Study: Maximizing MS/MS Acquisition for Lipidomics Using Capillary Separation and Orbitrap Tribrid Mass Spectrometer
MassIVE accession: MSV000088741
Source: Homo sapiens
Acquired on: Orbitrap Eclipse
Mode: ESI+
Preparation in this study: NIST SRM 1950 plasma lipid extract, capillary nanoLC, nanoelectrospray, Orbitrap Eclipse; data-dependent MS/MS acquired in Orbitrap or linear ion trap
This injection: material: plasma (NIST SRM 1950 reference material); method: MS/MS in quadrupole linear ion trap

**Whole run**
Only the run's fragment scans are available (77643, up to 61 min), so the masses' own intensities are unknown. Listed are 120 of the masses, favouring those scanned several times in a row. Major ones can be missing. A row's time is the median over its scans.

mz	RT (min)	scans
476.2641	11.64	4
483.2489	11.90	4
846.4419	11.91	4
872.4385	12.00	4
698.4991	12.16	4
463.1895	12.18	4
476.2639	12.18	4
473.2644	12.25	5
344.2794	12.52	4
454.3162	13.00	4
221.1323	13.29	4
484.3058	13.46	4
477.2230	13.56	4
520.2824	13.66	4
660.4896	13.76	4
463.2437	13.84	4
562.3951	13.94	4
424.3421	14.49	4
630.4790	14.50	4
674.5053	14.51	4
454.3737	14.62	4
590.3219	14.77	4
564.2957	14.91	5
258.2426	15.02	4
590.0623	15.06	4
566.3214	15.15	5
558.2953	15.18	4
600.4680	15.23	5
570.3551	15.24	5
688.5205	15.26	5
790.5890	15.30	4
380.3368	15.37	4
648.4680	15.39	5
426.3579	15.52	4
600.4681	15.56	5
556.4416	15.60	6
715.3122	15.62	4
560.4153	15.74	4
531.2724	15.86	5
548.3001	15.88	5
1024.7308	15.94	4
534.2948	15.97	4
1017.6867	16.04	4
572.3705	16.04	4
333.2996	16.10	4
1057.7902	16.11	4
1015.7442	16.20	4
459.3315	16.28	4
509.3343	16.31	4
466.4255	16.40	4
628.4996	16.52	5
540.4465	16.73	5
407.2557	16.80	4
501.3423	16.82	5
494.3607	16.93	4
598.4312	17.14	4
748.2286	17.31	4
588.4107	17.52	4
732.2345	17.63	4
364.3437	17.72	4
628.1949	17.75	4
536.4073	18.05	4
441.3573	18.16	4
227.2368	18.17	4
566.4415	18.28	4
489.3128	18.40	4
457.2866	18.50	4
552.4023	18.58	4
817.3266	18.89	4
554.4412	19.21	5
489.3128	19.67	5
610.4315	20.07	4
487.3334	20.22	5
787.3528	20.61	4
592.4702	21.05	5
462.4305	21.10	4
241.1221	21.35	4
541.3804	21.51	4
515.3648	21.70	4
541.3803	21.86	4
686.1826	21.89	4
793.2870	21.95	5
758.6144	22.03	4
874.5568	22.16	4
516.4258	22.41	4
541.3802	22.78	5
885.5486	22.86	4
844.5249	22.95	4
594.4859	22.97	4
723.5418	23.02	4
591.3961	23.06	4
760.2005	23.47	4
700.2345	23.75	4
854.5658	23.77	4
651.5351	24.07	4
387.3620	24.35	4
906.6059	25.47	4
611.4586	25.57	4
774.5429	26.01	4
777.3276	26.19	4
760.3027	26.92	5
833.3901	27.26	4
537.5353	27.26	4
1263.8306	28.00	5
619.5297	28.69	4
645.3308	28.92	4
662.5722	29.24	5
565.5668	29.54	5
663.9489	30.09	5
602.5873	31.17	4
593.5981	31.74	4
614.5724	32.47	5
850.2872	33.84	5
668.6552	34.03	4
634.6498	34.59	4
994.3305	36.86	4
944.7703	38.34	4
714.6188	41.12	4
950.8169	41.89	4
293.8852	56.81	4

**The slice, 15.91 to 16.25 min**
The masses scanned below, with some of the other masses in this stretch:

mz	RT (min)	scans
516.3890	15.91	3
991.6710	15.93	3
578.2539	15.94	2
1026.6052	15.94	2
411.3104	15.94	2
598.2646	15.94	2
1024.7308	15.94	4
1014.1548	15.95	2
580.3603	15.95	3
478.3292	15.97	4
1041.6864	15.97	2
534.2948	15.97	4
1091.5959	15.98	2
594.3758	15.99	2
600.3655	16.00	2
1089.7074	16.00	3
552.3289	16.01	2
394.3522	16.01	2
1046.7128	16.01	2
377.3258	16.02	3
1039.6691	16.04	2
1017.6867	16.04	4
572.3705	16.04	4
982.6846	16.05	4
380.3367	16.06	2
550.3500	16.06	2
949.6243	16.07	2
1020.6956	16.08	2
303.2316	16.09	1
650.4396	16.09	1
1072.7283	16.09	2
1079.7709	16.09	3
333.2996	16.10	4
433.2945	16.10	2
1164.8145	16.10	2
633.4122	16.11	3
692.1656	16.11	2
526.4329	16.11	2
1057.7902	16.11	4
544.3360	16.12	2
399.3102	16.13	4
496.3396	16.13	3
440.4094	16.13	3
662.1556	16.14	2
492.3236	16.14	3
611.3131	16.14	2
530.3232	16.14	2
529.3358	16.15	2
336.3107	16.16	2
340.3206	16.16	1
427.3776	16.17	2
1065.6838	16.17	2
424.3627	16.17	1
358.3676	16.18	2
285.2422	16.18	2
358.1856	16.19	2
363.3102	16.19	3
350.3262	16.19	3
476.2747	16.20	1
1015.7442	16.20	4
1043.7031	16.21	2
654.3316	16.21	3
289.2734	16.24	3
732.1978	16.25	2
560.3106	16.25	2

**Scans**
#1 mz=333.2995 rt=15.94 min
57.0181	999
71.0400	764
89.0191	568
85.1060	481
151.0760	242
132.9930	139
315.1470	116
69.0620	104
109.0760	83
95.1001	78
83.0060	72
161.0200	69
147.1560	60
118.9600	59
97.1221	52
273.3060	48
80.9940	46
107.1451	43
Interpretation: The ion is C19H41O4+. This scan alone may not settle the call. Much of the strong signal is not assigned to this ion.

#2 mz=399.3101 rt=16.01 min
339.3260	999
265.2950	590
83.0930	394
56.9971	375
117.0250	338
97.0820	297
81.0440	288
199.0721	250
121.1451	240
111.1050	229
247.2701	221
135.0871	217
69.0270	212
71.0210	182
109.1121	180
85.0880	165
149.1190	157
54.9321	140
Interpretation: The ion is C23H43O5+. This scan alone may not settle the call. Much of the strong signal is not assigned to this ion.

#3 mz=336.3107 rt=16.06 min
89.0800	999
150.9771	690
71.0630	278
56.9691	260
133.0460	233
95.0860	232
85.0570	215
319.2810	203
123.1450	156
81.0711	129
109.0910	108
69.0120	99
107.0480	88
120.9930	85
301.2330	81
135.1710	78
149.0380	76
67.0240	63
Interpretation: Ion formula probably C18H42NO4+. The call may need more than this one scan.

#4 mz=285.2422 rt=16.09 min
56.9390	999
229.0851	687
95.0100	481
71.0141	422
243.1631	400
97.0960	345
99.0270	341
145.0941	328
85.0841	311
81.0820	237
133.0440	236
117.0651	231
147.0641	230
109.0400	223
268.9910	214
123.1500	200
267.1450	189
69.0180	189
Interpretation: The ion is C17H33O3+. This scan alone may not settle the call. Much of the strong signal is not assigned to this ion.

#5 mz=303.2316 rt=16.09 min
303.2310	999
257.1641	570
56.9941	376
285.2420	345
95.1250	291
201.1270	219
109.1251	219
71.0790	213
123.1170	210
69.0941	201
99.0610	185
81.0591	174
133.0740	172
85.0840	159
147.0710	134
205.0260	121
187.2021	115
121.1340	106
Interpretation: Fragments: 201.1270 C14H17O+, 123.1170 C9H15+. Ion formula probably C20H31O2+. Much of the strong signal is not assigned to this ion.

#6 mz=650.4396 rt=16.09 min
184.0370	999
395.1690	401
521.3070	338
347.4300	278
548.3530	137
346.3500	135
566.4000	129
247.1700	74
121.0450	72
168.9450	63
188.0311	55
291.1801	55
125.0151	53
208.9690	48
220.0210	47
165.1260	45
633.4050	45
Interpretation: Assigned ions: 188.0311 C3H11NO6P+, 184.0370 C4H11NO5P+. Ion formula probably C33H65NO9P+.

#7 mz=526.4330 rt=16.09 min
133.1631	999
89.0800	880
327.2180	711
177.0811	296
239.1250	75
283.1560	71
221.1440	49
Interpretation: Ion formula probably C27H60NO8+. This scan alone may not settle the call. Much of the strong signal is not assigned to this ion.

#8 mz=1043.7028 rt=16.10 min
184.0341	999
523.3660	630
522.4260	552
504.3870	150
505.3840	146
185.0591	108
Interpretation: The ion is C52H105N2O14P2+. This scan alone may not settle the call.

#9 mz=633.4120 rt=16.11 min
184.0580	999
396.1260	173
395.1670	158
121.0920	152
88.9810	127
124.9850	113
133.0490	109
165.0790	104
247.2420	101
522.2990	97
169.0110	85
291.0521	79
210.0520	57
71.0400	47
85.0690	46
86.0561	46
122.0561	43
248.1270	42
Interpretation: Ion formula probably C33H62O9P+. This scan alone may not settle the call.

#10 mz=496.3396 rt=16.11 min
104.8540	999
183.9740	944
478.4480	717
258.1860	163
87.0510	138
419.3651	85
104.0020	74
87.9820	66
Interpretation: The ion is C24H51NO7P+. This scan alone may not settle the call. Much of the strong signal is not assigned to this ion.

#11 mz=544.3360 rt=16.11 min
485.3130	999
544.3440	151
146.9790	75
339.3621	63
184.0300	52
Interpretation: Ion formula probably C26H52NNaO7P+. This scan alone may not settle the call. Much of the strong signal is not assigned to this ion.

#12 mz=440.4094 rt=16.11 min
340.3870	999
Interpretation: The ion is C27H54NO3+. This scan alone may not settle the call.

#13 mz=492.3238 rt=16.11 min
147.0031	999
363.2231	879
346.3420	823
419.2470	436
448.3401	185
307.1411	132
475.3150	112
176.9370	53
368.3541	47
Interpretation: Ion formula probably C28H47NO4P+. Another ion of the same compound would help confirm this.

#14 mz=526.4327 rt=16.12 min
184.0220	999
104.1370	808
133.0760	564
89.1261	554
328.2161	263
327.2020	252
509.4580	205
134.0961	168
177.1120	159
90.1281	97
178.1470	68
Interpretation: The ion is C27H60NO8+. This scan alone may not settle the call. Much of the strong signal is not assigned to this ion.

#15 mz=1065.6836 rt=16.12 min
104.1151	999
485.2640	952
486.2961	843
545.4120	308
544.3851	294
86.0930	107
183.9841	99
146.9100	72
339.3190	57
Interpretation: The ion is C52H104N2NaO14P2+. This scan alone may not settle the call.

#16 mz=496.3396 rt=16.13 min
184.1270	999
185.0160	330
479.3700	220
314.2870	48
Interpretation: The ion is C24H51NO7P+. This scan alone may not settle the call. Much of the strong signal is not assigned to this ion.

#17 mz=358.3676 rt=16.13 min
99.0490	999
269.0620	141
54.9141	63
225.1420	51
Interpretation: Ion formula probably C22H48NO2+. Much of the strong signal is not assigned to this ion.

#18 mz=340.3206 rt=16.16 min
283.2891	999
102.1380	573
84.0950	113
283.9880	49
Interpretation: The ion is C21H42NO2+. This scan alone may not settle the call.

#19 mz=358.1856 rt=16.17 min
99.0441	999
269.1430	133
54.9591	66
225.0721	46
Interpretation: Formula candidates: C17H28NO7+ 0.23. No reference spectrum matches.

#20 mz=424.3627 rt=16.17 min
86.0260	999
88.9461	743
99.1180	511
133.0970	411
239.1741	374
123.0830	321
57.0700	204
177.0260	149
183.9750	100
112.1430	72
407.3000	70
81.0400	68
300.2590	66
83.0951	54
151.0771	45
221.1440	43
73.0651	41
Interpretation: Ion formula probably C22H50NO6+. This scan alone may not settle the call.

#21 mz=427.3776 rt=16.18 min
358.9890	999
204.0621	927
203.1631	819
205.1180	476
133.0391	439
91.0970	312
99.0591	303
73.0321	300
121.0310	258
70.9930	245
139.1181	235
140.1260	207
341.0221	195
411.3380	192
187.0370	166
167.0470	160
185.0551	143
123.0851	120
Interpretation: The ion is C26H51O4+. This scan alone may not settle the call. Much of the strong signal is not assigned to this ion.

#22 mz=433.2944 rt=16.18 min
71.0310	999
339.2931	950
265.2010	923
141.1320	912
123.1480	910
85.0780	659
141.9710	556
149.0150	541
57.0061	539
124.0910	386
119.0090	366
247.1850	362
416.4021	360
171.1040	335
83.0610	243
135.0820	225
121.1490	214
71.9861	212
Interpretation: Ion formula probably C26H41O5+. Much of the strong signal is not assigned to this ion.

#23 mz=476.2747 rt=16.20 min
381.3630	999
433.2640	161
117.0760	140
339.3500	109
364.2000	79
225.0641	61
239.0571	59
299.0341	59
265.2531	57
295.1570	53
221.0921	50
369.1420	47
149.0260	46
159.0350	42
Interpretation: The ion is C21H44NNaO7P+. Another ion of the same compound would help confirm this. Much of the strong signal is not assigned to this ion.

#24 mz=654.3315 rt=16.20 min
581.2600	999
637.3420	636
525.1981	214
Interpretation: Ion formula probably C33H54NO8P2+. This scan alone may not settle the call. Much of the strong signal is not assigned to this ion.

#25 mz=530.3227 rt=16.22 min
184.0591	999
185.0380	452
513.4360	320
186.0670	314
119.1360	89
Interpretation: Ion formula probably C27H49NO7P+. Likely class: Glycerophospholipids. This scan alone may not settle the call.

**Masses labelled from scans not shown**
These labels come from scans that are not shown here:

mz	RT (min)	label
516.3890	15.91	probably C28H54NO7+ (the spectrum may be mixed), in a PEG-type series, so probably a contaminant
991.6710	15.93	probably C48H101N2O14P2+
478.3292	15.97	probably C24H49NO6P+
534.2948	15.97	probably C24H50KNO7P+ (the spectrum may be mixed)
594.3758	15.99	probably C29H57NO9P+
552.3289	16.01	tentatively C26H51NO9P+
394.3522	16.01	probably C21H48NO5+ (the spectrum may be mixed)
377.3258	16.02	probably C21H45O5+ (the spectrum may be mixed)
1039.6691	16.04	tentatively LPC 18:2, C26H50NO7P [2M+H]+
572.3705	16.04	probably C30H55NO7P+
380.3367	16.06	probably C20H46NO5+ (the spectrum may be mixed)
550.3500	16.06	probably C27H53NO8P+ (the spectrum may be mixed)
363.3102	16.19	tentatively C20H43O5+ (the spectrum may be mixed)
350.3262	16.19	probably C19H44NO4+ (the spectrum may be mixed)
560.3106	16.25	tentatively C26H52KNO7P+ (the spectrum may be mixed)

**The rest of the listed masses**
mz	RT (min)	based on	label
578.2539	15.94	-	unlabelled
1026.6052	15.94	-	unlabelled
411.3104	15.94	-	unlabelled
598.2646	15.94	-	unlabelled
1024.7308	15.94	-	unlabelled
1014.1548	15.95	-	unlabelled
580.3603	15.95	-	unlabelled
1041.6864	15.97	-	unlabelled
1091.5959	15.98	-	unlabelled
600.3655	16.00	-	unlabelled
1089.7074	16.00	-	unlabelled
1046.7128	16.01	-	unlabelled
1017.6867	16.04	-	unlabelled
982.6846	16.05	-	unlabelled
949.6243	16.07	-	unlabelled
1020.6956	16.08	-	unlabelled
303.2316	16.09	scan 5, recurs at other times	tentatively C20H31O2+ (the spectrum may be mixed) (perhaps background, or a peak's tail)
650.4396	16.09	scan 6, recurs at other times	tentatively C33H65NO9P+ (perhaps background, or a peak's tail)
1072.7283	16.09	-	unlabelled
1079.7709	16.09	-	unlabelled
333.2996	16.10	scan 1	probably C19H41O4+ (the spectrum may be mixed)
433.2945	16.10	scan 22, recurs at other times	tentatively C26H41O5+ (the spectrum may be mixed) (perhaps background, or a peak's tail)
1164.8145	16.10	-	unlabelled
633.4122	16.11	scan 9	tentatively C33H62O9P+
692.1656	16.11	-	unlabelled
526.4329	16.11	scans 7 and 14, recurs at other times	tentatively C27H60NO8+ (the spectrum may be mixed) (perhaps background, or a peak's tail)
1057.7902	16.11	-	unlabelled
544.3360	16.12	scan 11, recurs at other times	tentatively C26H52NNaO7P+ (the spectrum may be mixed) (perhaps background, or a peak's tail)
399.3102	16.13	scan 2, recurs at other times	probably C23H43O5+ (the spectrum may be mixed) (perhaps background, or a peak's tail)
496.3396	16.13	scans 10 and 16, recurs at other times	probably C24H51NO7P+ (the spectrum may be mixed) (perhaps background, or a peak's tail)
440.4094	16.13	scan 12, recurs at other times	probably C27H54NO3+ (perhaps background, or a peak's tail)
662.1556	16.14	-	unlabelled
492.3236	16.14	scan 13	tentatively C28H47NO4P+
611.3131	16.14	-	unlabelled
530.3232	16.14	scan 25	tentatively C27H49NO7P+
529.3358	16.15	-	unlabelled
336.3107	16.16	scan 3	tentatively C18H42NO4+
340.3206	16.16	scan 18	probably C21H42NO2+
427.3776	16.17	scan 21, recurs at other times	probably C26H51O4+ (the spectrum may be mixed) (perhaps background, or a peak's tail)
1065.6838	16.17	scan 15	probably C52H104N2NaO14P2+
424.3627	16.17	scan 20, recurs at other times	tentatively C22H50NO6+ (perhaps background, or a peak's tail)
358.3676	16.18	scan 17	tentatively C22H48NO2+ (the spectrum may be mixed)
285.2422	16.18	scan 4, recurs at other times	probably C17H33O3+ (the spectrum may be mixed) (perhaps background, or a peak's tail)
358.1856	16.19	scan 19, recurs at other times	unlabelled (perhaps background, or a peak's tail)
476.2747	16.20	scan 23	probably C21H44NNaO7P+ (the spectrum may be mixed)
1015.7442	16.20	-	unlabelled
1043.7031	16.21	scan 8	probably C52H105N2O14P2+
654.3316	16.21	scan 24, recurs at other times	tentatively C33H54NO8P2+ (the spectrum may be mixed) (perhaps background, or a peak's tail)
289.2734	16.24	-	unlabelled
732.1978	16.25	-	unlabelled